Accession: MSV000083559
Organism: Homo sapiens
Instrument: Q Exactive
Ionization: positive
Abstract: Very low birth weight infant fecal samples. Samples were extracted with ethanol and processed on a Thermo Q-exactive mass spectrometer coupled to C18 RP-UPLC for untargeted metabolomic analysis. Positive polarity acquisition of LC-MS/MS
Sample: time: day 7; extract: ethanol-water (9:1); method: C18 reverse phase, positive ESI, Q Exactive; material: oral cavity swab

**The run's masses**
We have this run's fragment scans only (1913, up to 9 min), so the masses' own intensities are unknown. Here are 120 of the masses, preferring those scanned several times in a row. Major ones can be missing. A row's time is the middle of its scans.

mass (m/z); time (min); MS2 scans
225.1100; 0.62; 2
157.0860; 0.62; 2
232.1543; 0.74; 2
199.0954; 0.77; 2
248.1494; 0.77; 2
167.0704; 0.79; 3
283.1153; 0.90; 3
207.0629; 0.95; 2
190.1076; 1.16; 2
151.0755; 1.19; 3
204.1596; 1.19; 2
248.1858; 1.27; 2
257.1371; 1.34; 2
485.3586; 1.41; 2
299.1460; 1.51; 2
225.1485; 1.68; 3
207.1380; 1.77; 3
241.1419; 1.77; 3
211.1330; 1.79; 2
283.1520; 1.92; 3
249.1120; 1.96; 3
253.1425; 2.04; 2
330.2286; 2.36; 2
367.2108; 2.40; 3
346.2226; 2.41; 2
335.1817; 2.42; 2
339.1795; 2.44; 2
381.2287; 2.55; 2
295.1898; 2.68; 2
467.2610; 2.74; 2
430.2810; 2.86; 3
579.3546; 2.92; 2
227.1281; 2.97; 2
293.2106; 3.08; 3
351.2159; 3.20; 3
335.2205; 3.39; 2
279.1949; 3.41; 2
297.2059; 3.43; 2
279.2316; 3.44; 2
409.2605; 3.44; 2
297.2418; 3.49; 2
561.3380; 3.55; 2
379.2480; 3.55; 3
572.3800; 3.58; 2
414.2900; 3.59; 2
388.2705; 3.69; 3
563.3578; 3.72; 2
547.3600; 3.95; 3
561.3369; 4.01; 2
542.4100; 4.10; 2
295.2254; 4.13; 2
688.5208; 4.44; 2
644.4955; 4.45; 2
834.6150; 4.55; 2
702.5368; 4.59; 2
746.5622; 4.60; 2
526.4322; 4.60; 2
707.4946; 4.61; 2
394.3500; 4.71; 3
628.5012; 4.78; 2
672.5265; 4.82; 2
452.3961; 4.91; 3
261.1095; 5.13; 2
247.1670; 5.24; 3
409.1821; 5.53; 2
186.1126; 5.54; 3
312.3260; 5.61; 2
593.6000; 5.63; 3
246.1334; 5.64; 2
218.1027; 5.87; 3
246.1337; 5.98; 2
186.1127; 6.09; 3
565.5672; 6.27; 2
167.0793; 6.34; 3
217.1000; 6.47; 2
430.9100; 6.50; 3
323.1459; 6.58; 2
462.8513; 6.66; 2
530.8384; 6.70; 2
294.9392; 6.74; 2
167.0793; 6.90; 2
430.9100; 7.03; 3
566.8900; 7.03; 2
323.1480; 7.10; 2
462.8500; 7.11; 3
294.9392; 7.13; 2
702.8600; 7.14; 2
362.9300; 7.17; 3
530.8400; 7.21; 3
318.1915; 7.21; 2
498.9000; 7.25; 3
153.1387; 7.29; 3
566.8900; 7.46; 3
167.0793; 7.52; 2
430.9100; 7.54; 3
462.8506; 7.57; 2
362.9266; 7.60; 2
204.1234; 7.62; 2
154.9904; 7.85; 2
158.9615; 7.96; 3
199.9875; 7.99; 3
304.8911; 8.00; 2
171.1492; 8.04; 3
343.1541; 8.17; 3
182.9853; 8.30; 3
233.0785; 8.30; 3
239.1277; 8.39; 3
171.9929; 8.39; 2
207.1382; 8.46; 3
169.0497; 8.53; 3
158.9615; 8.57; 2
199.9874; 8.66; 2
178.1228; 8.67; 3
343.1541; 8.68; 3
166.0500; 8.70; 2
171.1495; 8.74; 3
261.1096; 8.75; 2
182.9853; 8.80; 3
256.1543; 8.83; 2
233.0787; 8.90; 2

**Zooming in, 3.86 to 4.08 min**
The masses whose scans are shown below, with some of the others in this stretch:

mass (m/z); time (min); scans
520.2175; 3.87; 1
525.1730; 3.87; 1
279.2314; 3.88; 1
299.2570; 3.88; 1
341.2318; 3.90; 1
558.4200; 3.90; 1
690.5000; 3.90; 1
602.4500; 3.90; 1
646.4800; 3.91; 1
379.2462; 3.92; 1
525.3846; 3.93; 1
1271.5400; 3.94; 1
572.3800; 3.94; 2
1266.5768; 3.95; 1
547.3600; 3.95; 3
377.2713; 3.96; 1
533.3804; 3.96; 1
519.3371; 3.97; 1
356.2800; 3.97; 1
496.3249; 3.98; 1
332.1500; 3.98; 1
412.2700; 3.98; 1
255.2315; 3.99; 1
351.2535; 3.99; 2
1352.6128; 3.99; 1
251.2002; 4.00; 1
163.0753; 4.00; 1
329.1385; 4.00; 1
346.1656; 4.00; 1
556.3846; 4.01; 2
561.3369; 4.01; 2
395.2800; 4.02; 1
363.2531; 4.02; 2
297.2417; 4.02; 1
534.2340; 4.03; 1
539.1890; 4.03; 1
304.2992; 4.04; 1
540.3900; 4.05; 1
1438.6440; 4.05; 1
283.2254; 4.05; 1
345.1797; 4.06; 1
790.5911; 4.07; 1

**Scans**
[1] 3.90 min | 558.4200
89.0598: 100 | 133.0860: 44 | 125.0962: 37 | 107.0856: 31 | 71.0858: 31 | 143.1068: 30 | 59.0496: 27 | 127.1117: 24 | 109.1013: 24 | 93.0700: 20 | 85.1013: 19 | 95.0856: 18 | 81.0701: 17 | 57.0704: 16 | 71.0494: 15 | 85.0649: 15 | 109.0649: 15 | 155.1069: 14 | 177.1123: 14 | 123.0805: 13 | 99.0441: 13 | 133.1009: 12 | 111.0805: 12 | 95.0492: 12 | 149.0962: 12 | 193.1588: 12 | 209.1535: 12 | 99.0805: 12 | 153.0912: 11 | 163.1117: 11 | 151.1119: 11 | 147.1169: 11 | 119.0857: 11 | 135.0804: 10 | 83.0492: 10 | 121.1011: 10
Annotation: Tentative composition C27H60NO10+. A better scan would help confirm this. Estimated probability 0.73.
Peaks: m/z 209.1535 C13H21O2+ | m/z 193.1588 C13H21O+ | m/z 177.1123 C8H17O4+ | m/z 163.1117 C11H15O+ | m/z 155.1069 C9H15O2+ | m/z 153.0912 C9H13O2+ | m/z 151.1119 C10H15O+ | m/z 149.0962 C10H13O+ | m/z 147.1169 C11H15+ | m/z 143.1068 C8H15O2+ | m/z 133.1009 C10H13+ | m/z 133.0860 C6H13O3+ | m/z 127.1117 C8H15O+ | m/z 121.1011 C9H13+ | m/z 119.0857 C9H11+ | m/z 111.0805 C7H11O+ | m/z 109.1013 C8H13+ | m/z 109.0649 C7H9O+ | m/z 107.0856 C8H11+ | m/z 99.0805 C6H11O+ | m/z 99.0441 C5H7O2+ | m/z 95.0856 C7H11+ | m/z 95.0492 C6H7O+ | m/z 93.0700 C7H9+ | m/z 89.0598 C4H9O2+ | m/z 85.1013 C6H13+ | m/z 85.0649 C5H9O+ | m/z 83.0492 C5H7O+ | m/z 81.0701 C6H9+ | m/z 71.0858 C5H11+ | m/z 71.0494 C4H7O+ | m/z 59.0496 C3H7O+ | m/z 57.0704 C4H9+

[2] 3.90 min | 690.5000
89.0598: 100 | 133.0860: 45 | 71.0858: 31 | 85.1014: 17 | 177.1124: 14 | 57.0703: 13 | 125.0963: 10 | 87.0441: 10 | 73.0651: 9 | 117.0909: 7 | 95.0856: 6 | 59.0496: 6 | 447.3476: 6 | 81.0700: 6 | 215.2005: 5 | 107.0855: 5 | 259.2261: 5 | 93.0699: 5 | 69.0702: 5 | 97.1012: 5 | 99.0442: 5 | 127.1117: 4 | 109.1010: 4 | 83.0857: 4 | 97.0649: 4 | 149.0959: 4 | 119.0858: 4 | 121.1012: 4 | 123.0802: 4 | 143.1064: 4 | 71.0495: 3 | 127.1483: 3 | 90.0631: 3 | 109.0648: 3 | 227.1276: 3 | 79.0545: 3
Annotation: Tentatively CCCCCCCCCOCCOCCOCCOCCOCCOCCOCCOCCOCCOCCOCCOCCO (C33H68O13, [M+NH4]+). Estimated probability 0.50. Likely class: Organooxygen compounds.
Peaks: m/z 259.2261 C15H31O3+ | m/z 215.2005 C13H27O2+ | m/z 177.1124 C8H17O4+ | m/z 133.0860 C6H13O3+ | m/z 127.1117 C8H15O+ | m/z 117.0909 C6H13O2+ | m/z 109.1010 C8H13+ | m/z 107.0855 C8H11+ | m/z 99.0442 C5H7O2+ | m/z 97.1012 C7H13+ | m/z 97.0649 C6H9O+ | m/z 95.0856 C7H11+ | m/z 93.0699 C7H9+ | m/z 89.0598 C4H9O2+ | m/z 87.0441 C4H7O2+ | m/z 85.1014 C6H13+ | m/z 83.0857 C6H11+ | m/z 81.0700 C6H9+ | m/z 73.0651 C4H9O+ | m/z 71.0858 C5H11+ | m/z 69.0702 C5H9+ | m/z 59.0496 C3H7O+ | m/z 57.0703 C4H9+
Ranked candidates for C33H68O13 [M+NH4]+: 0.50 CCCCCCCCCOCCOCCOCCOCCOCCOCCOCCOCCOCCOCCOCCOCCO | 0.50 other

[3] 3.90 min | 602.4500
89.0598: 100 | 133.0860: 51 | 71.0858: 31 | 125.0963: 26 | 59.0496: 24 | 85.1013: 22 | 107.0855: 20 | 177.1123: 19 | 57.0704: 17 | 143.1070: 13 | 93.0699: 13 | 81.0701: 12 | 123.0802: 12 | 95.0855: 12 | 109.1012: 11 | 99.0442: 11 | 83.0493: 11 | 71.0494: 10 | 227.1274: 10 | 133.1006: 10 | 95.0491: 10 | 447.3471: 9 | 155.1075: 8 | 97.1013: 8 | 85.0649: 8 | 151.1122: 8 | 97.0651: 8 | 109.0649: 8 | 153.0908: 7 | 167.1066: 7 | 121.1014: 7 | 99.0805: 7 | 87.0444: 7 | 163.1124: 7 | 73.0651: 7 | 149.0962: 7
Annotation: Tentatively CCCCCCCCCOCCOCCOCCOCCOCCOCCOCCOCCOCCOCCO or a related isomer (C29H60O11, [M+NH4]+). Estimated probability 0.51. Likely class: Organooxygen compounds.
Peaks: m/z 227.1274 C12H19O4+ | m/z 177.1123 C8H17O4+ | m/z 167.1066 C10H15O2+ | m/z 163.1124 C11H15O+ | m/z 155.1075 C9H15O2+ | m/z 153.0908 C9H13O2+ | m/z 151.1122 C10H15O+ | m/z 149.0962 C10H13O+ | m/z 143.1070 C8H15O2+ | m/z 133.1006 C10H13+ | m/z 133.0860 C6H13O3+ | m/z 121.1014 C9H13+ | m/z 109.1012 C8H13+ | m/z 109.0649 C7H9O+ | m/z 107.0855 C8H11+ | m/z 99.0805 C6H11O+ | m/z 99.0442 C5H7O2+ | m/z 97.1013 C7H13+ | m/z 97.0651 C6H9O+ | m/z 95.0855 C7H11+ | m/z 95.0491 C6H7O+ | m/z 93.0699 C7H9+ | m/z 89.0598 C4H9O2+ | m/z 87.0444 C4H7O2+ | m/z 85.1013 C6H13+ | m/z 85.0649 C5H9O+ | m/z 83.0493 C5H7O+ | m/z 81.0701 C6H9+ | m/z 73.0651 C4H9O+ | m/z 71.0858 C5H11+ | m/z 71.0494 C4H7O+ | m/z 59.0496 C3H7O+ | m/z 57.0704 C4H9+
Ranked candidates for C29H60O11 [M+NH4]+: 0.38 CCCCCCCCCOCCOCCOCCOCCOCCOCCOCCOCCOCCOCCO | 0.62 other

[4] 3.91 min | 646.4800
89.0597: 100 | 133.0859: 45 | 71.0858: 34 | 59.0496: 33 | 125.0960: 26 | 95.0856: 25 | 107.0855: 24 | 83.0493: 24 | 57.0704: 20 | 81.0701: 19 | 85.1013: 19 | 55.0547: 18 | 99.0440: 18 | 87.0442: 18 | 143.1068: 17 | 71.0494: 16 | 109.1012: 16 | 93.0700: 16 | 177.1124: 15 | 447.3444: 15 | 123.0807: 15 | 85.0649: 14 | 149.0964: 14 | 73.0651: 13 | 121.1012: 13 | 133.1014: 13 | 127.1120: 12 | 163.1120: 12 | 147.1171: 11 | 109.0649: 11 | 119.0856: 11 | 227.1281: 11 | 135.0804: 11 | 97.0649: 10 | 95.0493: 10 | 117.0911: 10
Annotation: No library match. Tentative formulas, best first: C35H69NO7P+, score 0.68. Top candidate: [M+H]+ of C35H68NO7P. Assuming C35H69NO7P+: assigned product ions: 227.1281 C12H19O4+, 163.1120 C11H15O+, 149.0964 C10H13O+, 147.1171 C11H15+, 143.1068 C8H15O2+, 133.1014 C10H13+, 127.1120 C8H15O+, 121.1012 C9H13+, 119.0856 C9H11+, 117.0911 C6H13O2+, 109.1012 C8H13+, 109.0649 C7H9O+, 107.0855 C8H11+, 99.0440 C5H7O2+, 97.0649 C6H9O+, 95.0856 C7H11+, 95.0493 C6H7O+, 93.0700 C7H9+, 87.0442 C4H7O2+, 85.1013 C6H13+, 85.0649 C5H9O+, 83.0493 C5H7O+, 81.0701 C6H9+, 73.0651 C4H9O+, 71.0858 C5H11+, 71.0494 C4H7O+, 59.0496 C3H7O+, 57.0704 C4H9+, 55.0547 C4H7+.

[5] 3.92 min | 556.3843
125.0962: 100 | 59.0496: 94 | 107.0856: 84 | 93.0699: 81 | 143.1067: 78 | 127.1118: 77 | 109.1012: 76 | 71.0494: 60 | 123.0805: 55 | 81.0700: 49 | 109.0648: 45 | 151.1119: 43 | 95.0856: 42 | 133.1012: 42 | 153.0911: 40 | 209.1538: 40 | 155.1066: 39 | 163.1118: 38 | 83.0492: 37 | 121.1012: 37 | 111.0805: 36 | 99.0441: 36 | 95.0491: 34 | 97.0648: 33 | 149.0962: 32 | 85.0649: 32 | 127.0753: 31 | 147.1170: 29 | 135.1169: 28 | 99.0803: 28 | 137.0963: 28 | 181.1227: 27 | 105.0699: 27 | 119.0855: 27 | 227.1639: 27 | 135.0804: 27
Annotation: Tentative composition C30H54NO8+. Another ion of the same compound would help confirm this. Estimated probability 0.68.
Peaks: m/z 227.1639 C13H23O3+ | m/z 209.1538 C13H21O2+ | m/z 181.1227 C11H17O2+ | m/z 163.1118 C11H15O+ | m/z 155.1066 C9H15O2+ | m/z 153.0911 C9H13O2+ | m/z 151.1119 C10H15O+ | m/z 149.0962 C10H13O+ | m/z 147.1170 C11H15+ | m/z 143.1067 C8H15O2+ | m/z 137.0963 C9H13O+ | m/z 135.1169 C10H15+ | m/z 133.1012 C10H13+ | m/z 127.1118 C8H15O+ | m/z 127.0753 C7H11O2+ | m/z 121.1012 C9H13+ | m/z 119.0855 C9H11+ | m/z 111.0805 C7H11O+ | m/z 109.1012 C8H13+ | m/z 109.0648 C7H9O+ | m/z 107.0856 C8H11+ | m/z 105.0699 C8H9+ | m/z 99.0803 C6H11O+ | m/z 99.0441 C5H7O2+ | m/z 97.0648 C6H9O+ | m/z 95.0856 C7H11+ | m/z 95.0491 C6H7O+ | m/z 93.0699 C7H9+ | m/z 85.0649 C5H9O+ | m/z 83.0492 C5H7O+ | m/z 81.0700 C6H9+ | m/z 71.0494 C4H7O+ | m/z 59.0496 C3H7O+

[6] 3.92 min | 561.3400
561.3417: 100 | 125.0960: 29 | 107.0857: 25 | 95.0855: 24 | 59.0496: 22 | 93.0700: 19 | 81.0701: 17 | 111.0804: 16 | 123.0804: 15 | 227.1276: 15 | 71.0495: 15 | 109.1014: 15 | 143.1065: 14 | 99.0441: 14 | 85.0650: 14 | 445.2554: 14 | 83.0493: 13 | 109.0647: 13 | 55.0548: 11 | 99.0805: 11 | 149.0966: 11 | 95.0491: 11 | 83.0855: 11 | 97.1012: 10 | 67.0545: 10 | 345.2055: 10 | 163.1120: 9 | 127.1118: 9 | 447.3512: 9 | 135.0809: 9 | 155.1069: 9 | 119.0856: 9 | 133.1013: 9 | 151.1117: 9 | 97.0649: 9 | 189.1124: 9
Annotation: C30H50NaO8+; most likely C30H50O8 as [M+Na]+. No structure assigned. A better scan would help confirm this. Estimated probability 0.88.
Peaks: m/z 561.3417 C30H50NaO8+ (precursor) | m/z 445.2554 C24H38NaO6+ | m/z 227.1276 C12H19O4+ | m/z 189.1124 C9H17O4+ | m/z 163.1120 C11H15O+ | m/z 155.1069 C9H15O2+ | m/z 151.1117 C10H15O+ | m/z 149.0966 C10H13O+ | m/z 143.1065 C8H15O2+ | m/z 133.1013 C10H13+ | m/z 127.1118 C8H15O+ | m/z 119.0856 C9H11+ | m/z 111.0804 C7H11O+ | m/z 109.1014 C8H13+ | m/z 109.0647 C7H9O+ | m/z 107.0857 C8H11+ | m/z 99.0805 C6H11O+ | m/z 99.0441 C5H7O2+ | m/z 97.1012 C7H13+ | m/z 97.0649 C6H9O+ | m/z 95.0855 C7H11+ | m/z 95.0491 C6H7O+ | m/z 93.0700 C7H9+ | m/z 85.0650 C5H9O+ | m/z 83.0855 C6H11+ | m/z 83.0493 C5H7O+ | m/z 81.0701 C6H9+ | m/z 71.0495 C4H7O+ | m/z 67.0545 C5H7+ | m/z 59.0496 C3H7O+ | m/z 55.0548 C4H7+

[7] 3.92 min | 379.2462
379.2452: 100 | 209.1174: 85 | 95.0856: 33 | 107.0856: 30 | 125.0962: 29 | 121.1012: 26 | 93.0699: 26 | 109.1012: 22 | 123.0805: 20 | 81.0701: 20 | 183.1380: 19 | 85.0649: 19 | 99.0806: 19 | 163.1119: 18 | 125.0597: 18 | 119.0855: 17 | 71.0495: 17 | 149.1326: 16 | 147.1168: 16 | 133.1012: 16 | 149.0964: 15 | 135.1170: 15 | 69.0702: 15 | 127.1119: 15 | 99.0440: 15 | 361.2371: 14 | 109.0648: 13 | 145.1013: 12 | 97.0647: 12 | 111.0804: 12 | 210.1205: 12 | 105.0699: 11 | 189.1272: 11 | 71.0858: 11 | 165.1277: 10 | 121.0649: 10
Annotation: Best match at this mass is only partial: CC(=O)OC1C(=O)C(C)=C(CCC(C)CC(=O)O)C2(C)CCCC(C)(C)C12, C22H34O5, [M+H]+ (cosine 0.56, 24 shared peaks). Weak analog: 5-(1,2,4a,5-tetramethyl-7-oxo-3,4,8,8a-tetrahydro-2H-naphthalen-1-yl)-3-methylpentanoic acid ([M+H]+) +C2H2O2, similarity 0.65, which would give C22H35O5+. Tentative formulas, best first: C22H35O5+, score 0.85. Assuming C22H35O5+: peaks explained: 361.2371 C22H33O4+, 209.1174 C12H17O3+, 189.1272 C13H17O+, 183.1380 C11H19O2+, 165.1277 C11H17O+, 163.1119 C11H15O+, 149.1326 C11H17+, 149.0964 C10H13O+, 147.1168 C11H15+, 145.1013 C11H13+, 135.1170 C10H15+, 133.1012 C10H13+, 127.1119 C8H15O+, 125.0597 C7H9O2+, 121.1012 C9H13+, 121.0649 C8H9O+, 119.0855 C9H11+, 111.0804 C7H11O+, 109.1012 C8H13+, 109.0648 C7H9O+, 107.0856 C8H11+, 105.0699 C8H9+, 99.0806 C6H11O+, 99.0440 C5H7O2+, 97.0647 C6H9O+, 95.0856 C7H11+, 93.0699 C7H9+, 85.0649 C5H9O+, 81.0701 C6H9+, 71.0858 C5H11+, 71.0495 C4H7O+, 69.0702 C5H9+. Losses from the precursor: H2O to 361.2371.

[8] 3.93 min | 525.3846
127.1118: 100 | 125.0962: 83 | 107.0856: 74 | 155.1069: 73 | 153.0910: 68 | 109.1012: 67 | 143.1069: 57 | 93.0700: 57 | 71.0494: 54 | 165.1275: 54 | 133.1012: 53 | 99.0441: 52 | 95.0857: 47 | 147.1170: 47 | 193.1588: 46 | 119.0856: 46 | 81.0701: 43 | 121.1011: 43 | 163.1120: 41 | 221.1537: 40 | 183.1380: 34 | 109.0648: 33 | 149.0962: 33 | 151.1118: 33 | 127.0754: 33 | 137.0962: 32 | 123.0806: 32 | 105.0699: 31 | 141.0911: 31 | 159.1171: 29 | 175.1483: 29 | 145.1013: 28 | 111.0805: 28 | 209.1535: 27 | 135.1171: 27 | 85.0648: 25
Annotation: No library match. No formula scored well. Fragments with one fitting formula: 163.1120 C11H15O+, 159.1171 C12H15+, 155.1069 C9H15O2+, 149.0962 C10H13O+, 147.1170 C11H15+, 145.1013 C11H13+, 143.1069 C8H15O2+, 141.0911 C8H13O2+, 137.0962 C9H13O+, 135.1171 C10H15+, 133.1012 C10H13+, 127.1118 C8H15O+, 127.0754 C7H11O2+, 121.1011 C9H13+, 119.0856 C9H11+, 111.0805 C7H11O+, 109.1012 C8H13+, 109.0648 C7H9O+, 107.0856 C8H11+, 105.0699 C8H9+, 95.0857 C7H11+, 93.0700 C7H9+, 85.0648 C5H9O+, 81.0701 C6H9+, 71.0494 C4H7O+.

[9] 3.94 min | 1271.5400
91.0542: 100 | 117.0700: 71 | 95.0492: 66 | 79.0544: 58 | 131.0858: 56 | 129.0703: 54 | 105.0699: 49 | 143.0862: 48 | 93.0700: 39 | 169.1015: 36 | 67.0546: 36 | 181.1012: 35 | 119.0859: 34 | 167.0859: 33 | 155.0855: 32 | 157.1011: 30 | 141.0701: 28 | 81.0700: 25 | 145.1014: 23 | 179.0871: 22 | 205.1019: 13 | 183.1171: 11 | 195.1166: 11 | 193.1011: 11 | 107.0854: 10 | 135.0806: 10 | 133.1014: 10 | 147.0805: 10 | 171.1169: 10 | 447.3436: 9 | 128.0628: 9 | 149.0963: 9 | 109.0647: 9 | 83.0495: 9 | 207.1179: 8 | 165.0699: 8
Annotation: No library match. No formula scored well. Fragments with one fitting formula: 171.1169 C13H15+, 169.1015 C13H13+, 157.1011 C12H13+, 155.0855 C12H11+, 149.0963 C10H13O+, 145.1014 C11H13+, 143.0862 C11H11+, 141.0701 C11H9+, 133.1014 C10H13+, 131.0858 C10H11+, 129.0703 C10H9+, 119.0859 C9H11+, 117.0700 C9H9+, 107.0854 C8H11+, 105.0699 C8H9+, 95.0492 C6H7O+, 93.0700 C7H9+, 91.0542 C7H7+, 83.0495 C5H7O+, 81.0700 C6H9+, 79.0544 C6H7+, 67.0546 C5H7+. Possible markers: 91.0542 (benzyl or tropylium).

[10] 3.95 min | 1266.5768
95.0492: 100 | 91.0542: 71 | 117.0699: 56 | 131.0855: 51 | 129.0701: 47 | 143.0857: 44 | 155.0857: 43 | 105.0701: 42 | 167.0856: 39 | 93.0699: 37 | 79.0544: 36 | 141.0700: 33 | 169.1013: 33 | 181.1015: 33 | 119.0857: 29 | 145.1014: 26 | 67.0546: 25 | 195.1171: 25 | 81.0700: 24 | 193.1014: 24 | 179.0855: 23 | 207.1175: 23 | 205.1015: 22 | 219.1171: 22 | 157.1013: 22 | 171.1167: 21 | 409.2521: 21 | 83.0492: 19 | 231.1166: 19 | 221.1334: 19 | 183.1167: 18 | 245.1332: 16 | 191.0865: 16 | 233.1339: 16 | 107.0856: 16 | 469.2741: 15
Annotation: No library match. No formula scored well. Fragments with one fitting formula: 171.1167 C13H15+, 169.1013 C13H13+, 157.1013 C12H13+, 155.0857 C12H11+, 145.1014 C11H13+, 143.0857 C11H11+, 141.0700 C11H9+, 131.0855 C10H11+, 129.0701 C10H9+, 119.0857 C9H11+, 117.0699 C9H9+, 107.0856 C8H11+, 105.0701 C8H9+, 95.0492 C6H7O+, 93.0699 C7H9+, 91.0542 C7H7+, 83.0492 C5H7O+, 81.0700 C6H9+, 79.0544 C6H7+, 67.0546 C5H7+. Possible markers: 91.0542 (benzyl or tropylium).

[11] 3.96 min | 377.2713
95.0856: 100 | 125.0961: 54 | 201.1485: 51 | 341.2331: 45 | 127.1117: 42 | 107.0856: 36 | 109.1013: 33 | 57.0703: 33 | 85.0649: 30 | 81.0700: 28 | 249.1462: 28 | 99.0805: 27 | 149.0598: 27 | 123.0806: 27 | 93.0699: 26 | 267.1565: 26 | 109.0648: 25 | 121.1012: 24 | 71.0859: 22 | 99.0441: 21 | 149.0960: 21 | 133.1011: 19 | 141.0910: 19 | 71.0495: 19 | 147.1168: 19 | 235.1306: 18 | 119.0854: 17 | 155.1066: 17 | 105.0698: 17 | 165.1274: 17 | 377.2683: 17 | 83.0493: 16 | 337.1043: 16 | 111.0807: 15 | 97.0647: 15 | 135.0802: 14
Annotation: Tentative composition C23H37O4+. Estimated probability 0.68.
Peaks: m/z 377.2683 C23H37O4+ (precursor) | m/z 201.1485 C11H21O3+ | m/z 165.1274 C11H17O+ | m/z 155.1066 C9H15O2+ | m/z 149.0960 C10H13O+ | m/z 149.0598 C9H9O2+ | m/z 147.1168 C11H15+ | m/z 141.0910 C8H13O2+ | m/z 133.1011 C10H13+ | m/z 127.1117 C8H15O+ | m/z 121.1012 C9H13+ | m/z 119.0854 C9H11+ | m/z 111.0807 C7H11O+ | m/z 109.1013 C8H13+ | m/z 109.0648 C7H9O+ | m/z 107.0856 C8H11+ | m/z 105.0698 C8H9+ | m/z 99.0805 C6H11O+ | m/z 99.0441 C5H7O2+ | m/z 97.0647 C6H9O+ | m/z 95.0856 C7H11+ | m/z 93.0699 C7H9+ | m/z 85.0649 C5H9O+ | m/z 83.0493 C5H7O+ | m/z 81.0700 C6H9+ | m/z 71.0859 C5H11+ | m/z 71.0495 C4H7O+ | m/z 57.0703 C4H9+

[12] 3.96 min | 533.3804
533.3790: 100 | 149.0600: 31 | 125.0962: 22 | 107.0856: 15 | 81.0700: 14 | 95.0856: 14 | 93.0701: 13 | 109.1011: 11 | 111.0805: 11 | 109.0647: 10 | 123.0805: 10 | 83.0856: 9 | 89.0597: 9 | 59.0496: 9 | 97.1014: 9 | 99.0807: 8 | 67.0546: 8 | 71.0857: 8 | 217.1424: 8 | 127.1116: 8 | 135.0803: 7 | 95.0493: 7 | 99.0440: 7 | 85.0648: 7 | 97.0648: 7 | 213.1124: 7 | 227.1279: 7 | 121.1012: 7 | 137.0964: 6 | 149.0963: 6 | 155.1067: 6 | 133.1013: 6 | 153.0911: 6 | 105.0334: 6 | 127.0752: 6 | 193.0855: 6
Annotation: Tentative composition C30H54NaO6+. Another ion of the same compound would help confirm this. Estimated probability 0.76.
Peaks: m/z 533.3790 C30H54NaO6+ (precursor) | m/z 227.1279 C12H19O4+ | m/z 213.1124 C11H17O4+ | m/z 193.0855 C11H13O3+ | m/z 155.1067 C9H15O2+ | m/z 153.0911 C9H13O2+ | m/z 149.0963 C10H13O+ | m/z 149.0600 C9H9O2+ | m/z 137.0964 C9H13O+ | m/z 133.1013 C10H13+ | m/z 127.1116 C8H15O+ | m/z 127.0752 C7H11O2+ | m/z 121.1012 C9H13+ | m/z 111.0805 C7H11O+ | m/z 109.1011 C8H13+ | m/z 109.0647 C7H9O+ | m/z 107.0856 C8H11+ | m/z 105.0334 C7H5O+ | m/z 99.0807 C6H11O+ | m/z 99.0440 C5H7O2+ | m/z 97.1014 C7H13+ | m/z 97.0648 C6H9O+ | m/z 95.0856 C7H11+ | m/z 95.0493 C6H7O+ | m/z 93.0701 C7H9+ | m/z 85.0648 C5H9O+ | m/z 83.0856 C6H11+ | m/z 81.0700 C6H9+ | m/z 71.0857 C5H11+ | m/z 67.0546 C5H7+ | m/z 59.0496 C3H7O+

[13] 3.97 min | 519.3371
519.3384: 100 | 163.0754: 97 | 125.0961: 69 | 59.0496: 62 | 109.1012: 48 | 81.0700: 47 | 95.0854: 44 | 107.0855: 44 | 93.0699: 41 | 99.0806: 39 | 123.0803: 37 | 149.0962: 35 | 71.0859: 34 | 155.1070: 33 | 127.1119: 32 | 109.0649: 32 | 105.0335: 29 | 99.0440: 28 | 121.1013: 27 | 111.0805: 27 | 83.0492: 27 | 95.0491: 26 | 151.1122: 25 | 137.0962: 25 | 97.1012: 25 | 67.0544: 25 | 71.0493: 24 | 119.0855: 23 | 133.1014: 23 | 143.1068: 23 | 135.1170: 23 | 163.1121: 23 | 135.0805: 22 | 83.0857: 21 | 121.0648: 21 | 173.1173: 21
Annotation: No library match. No formula scored well. Fragments with one fitting formula: 163.1121 C11H15O+, 155.1070 C9H15O2+, 151.1122 C10H15O+, 149.0962 C10H13O+, 143.1068 C8H15O2+, 137.0962 C9H13O+, 135.1170 C10H15+, 133.1014 C10H13+, 127.1119 C8H15O+, 121.1013 C9H13+, 121.0648 C8H9O+, 119.0855 C9H11+, 111.0805 C7H11O+, 109.1012 C8H13+, 109.0649 C7H9O+, 107.0855 C8H11+, 99.0806 C6H11O+, 97.1012 C7H13+, 95.0854 C7H11+, 93.0699 C7H9+, 83.0857 C6H11+, 83.0492 C5H7O+, 81.0700 C6H9+, 71.0859 C5H11+, 71.0493 C4H7O+, 67.0544 C5H7+, 59.0496 C3H7O+.

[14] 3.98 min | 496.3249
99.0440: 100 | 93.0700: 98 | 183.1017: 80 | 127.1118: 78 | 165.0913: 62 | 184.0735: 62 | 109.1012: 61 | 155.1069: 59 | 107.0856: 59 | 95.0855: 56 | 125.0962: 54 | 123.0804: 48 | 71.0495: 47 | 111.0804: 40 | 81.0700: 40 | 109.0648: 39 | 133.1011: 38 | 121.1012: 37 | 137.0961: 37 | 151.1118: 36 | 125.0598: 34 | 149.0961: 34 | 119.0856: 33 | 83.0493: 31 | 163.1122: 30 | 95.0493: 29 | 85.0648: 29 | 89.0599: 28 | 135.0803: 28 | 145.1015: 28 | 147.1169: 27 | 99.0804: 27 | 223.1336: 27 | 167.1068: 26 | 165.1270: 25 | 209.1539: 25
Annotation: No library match. Tentative formulas, best first: C27H46NO7+, score 0.26. Fragments with one fitting formula: 163.1122 C11H15O+, 155.1069 C9H15O2+, 151.1118 C10H15O+, 149.0961 C10H13O+, 147.1169 C11H15+, 145.1015 C11H13+, 137.0961 C9H13O+, 133.1011 C10H13+, 127.1118 C8H15O+, 125.0598 C7H9O2+, 121.1012 C9H13+, 119.0856 C9H11+, 109.1012 C8H13+, 109.0648 C7H9O+, 107.0856 C8H11+, 99.0804 C6H11O+, 95.0855 C7H11+, 95.0493 C6H7O+, 93.0700 C7H9+, 89.0599 C4H9O2+, 85.0648 C5H9O+, 83.0493 C5H7O+, 81.0700 C6H9+, 71.0495 C4H7O+. Possible markers: 89.0599 (polyethylene glycol unit).

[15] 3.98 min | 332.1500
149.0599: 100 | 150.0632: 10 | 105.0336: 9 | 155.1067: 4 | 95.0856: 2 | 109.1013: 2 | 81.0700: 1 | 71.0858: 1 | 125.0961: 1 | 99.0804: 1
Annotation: Tentatively Diethylene glycol dibenzoate, O=C(OCCOCCOC(=O)c1ccccc1)c1ccccc1 (C18H18O5, [M+NH4]+). Estimated probability 0.70.
Peaks: m/z 149.0599 C9H9O2+ | m/z 105.0336 C7H5O+
Ranked candidates for C18H18O5 [M+NH4]+: 0.70 Diethylene glycol dibenzoate, O=C(OCCOCCOC(=O)c1ccccc1)c1ccccc1 | 0.30 other

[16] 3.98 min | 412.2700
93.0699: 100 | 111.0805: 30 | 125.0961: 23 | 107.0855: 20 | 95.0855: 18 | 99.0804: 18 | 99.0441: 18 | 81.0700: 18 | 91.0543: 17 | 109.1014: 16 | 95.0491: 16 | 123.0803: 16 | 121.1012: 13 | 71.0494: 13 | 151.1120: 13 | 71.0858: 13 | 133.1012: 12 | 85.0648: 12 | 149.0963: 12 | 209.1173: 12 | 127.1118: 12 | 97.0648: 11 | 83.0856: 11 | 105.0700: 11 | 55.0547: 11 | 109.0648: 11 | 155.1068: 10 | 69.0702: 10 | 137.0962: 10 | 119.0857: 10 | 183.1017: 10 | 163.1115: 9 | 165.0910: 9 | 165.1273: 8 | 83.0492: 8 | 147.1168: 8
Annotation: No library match. Tentative formulas, best first: C22H38NO6+, score 0.85. Assuming C22H38NO6+: assigned ions: 209.1173 C12H17O3+, 183.1017 C10H15O3+, 165.1273 C11H17O+, 165.0910 C10H13O2+, 163.1115 C11H15O+, 155.1068 C9H15O2+, 151.1120 C10H15O+, 149.0963 C10H13O+, 147.1168 C11H15+, 137.0962 C9H13O+, 133.1012 C10H13+, 127.1118 C8H15O+, 121.1012 C9H13+, 119.0857 C9H11+, 111.0805 C7H11O+, 109.1014 C8H13+, 109.0648 C7H9O+, 107.0855 C8H11+, 105.0700 C8H9+, 99.0804 C6H11O+, 99.0441 C5H7O2+, 97.0648 C6H9O+, 95.0855 C7H11+, 95.0491 C6H7O+, 93.0699 C7H9+, 91.0543 C7H7+, 85.0648 C5H9O+, 83.0856 C6H11+, 83.0492 C5H7O+, 81.0700 C6H9+, 71.0858 C5H11+, 71.0494 C4H7O+, 69.0702 C5H9+, 55.0547 C4H7+.

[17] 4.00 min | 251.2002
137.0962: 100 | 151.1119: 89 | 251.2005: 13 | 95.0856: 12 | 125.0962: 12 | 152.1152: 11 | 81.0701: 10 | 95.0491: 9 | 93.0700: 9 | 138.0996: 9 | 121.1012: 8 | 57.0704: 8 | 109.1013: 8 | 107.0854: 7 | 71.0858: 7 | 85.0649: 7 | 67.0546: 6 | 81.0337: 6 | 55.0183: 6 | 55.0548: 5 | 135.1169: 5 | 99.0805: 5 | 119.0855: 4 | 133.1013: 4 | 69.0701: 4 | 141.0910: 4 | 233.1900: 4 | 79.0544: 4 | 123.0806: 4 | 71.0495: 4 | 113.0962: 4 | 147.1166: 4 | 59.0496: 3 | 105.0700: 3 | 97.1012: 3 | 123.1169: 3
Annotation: The ion is C16H27O2+. A better scan would help confirm this. Estimated probability 0.94.
Peaks: m/z 251.2005 C16H27O2+ (precursor) | m/z 151.1119 C10H15O+ | m/z 137.0962 C9H13O+ | m/z 135.1169 C10H15+ | m/z 121.1012 C9H13+ | m/z 119.0855 C9H11+ | m/z 109.1013 C8H13+ | m/z 107.0854 C8H11+ | m/z 99.0805 C6H11O+ | m/z 95.0856 C7H11+ | m/z 95.0491 C6H7O+ | m/z 93.0700 C7H9+ | m/z 85.0649 C5H9O+ | m/z 81.0701 C6H9+ | m/z 81.0337 C5H5O+ | m/z 71.0858 C5H11+ | m/z 67.0546 C5H7+ | m/z 57.0704 C4H9+ | m/z 55.0548 C4H7+ | m/z 55.0183 C3H3O+

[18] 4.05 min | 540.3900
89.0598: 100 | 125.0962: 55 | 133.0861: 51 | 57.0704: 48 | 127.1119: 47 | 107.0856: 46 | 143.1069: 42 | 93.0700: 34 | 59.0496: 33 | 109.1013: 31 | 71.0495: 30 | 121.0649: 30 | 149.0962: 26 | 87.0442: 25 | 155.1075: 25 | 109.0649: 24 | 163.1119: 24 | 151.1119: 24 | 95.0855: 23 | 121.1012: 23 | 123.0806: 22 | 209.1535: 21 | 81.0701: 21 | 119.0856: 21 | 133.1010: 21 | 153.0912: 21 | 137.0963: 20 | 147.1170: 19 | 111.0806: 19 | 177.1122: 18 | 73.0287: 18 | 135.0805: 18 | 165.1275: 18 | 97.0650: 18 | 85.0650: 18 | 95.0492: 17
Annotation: Tentative composition C30H54NO7+. Estimated probability 0.63.
Peaks: m/z 209.1535 C13H21O2+ | m/z 165.1275 C11H17O+ | m/z 163.1119 C11H15O+ | m/z 155.1075 C9H15O2+ | m/z 153.0912 C9H13O2+ | m/z 151.1119 C10H15O+ | m/z 149.0962 C10H13O+ | m/z 147.1170 C11H15+ | m/z 143.1069 C8H15O2+ | m/z 137.0963 C9H13O+ | m/z 133.1010 C10H13+ | m/z 127.1119 C8H15O+ | m/z 121.1012 C9H13+ | m/z 121.0649 C8H9O+ | m/z 119.0856 C9H11+ | m/z 111.0806 C7H11O+ | m/z 109.1013 C8H13+ | m/z 109.0649 C7H9O+ | m/z 107.0856 C8H11+ | m/z 97.0650 C6H9O+ | m/z 95.0855 C7H11+ | m/z 95.0492 C6H7O+ | m/z 93.0700 C7H9+ | m/z 87.0442 C4H7O2+ | m/z 85.0650 C5H9O+ | m/z 81.0701 C6H9+ | m/z 73.0287 C3H5O2+ | m/z 71.0495 C4H7O+ | m/z 59.0496 C3H7O+ | m/z 57.0704 C4H9+

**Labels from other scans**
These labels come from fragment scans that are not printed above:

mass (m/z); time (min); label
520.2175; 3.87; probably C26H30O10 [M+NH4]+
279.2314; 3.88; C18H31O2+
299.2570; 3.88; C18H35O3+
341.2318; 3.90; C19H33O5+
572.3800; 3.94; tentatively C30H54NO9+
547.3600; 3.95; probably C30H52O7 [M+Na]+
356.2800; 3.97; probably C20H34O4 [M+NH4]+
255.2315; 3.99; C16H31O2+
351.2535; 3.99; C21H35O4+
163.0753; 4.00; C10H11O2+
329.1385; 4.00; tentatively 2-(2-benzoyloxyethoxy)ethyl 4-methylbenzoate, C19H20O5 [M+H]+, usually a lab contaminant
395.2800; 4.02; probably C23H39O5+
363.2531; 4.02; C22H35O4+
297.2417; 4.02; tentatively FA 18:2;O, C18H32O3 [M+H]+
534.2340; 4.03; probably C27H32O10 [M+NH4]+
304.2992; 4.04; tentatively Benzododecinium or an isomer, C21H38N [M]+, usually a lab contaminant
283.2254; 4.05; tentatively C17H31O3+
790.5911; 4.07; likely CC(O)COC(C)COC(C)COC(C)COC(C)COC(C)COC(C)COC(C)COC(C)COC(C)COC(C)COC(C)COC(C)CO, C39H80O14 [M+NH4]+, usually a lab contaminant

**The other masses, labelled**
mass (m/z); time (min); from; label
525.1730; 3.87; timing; probably [M+Na]+ of the molecule that gives 520.2175 (C26H30O10)
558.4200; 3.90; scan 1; tentatively C27H60NO10+
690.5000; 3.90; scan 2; tentatively CCCCCCCCCOCCOCCOCCOCCOCCOCCOCCOCCOCCOCCOCCOCCO, C33H68O13 [M+NH4]+, usually a lab contaminant
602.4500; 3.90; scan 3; tentatively CCCCCCCCCOCCOCCOCCOCCOCCOCCOCCOCCOCCOCCO or an isomer, C29H60O11 [M+NH4]+, usually a lab contaminant
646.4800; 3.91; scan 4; unassigned
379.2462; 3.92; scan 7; unassigned
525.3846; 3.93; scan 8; unassigned
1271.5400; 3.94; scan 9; unassigned
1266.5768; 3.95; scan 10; unassigned
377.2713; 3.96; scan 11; tentatively C23H37O4+
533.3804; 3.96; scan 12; tentatively C30H54NaO6+
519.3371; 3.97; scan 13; unassigned
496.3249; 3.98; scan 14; unassigned
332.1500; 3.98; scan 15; tentatively Diethylene glycol dibenzoate, C18H18O5 [M+NH4]+, usually a lab contaminant
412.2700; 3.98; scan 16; unassigned
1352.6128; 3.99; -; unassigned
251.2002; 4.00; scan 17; probably C16H27O2+
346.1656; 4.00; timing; probably [M+NH4]+ of the molecule that gives 329.1385 (tentatively 2-(2-benzoyloxyethoxy)ethyl 4-methylbenzoate), usually a lab contaminant
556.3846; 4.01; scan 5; tentatively C30H54NO8+
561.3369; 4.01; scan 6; probably C30H50O8 [M+Na]+
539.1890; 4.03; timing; probably [M+Na]+ of the molecule that gives 534.2340 (C27H32O10)
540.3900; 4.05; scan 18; tentatively C30H54NO7+
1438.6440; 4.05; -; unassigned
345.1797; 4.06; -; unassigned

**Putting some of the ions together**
- At 3.87 min, 2 masses probably come from one molecule, C26H30O10: 520.2175 [M+NH4]+ and 525.1730 [M+Na]+.
- At 4.00 min, 2 masses probably come from one molecule, tentatively 2-(2-benzoyloxyethoxy)ethyl 4-methylbenzoate (C19H20O5), usually a lab contaminant: 329.1385 [M+H]+ and 346.1656 [M+NH4]+.
- At 4.03 min, 2 masses probably come from one molecule, C27H32O10: 534.2340 [M+NH4]+ and 539.1890 [M+Na]+.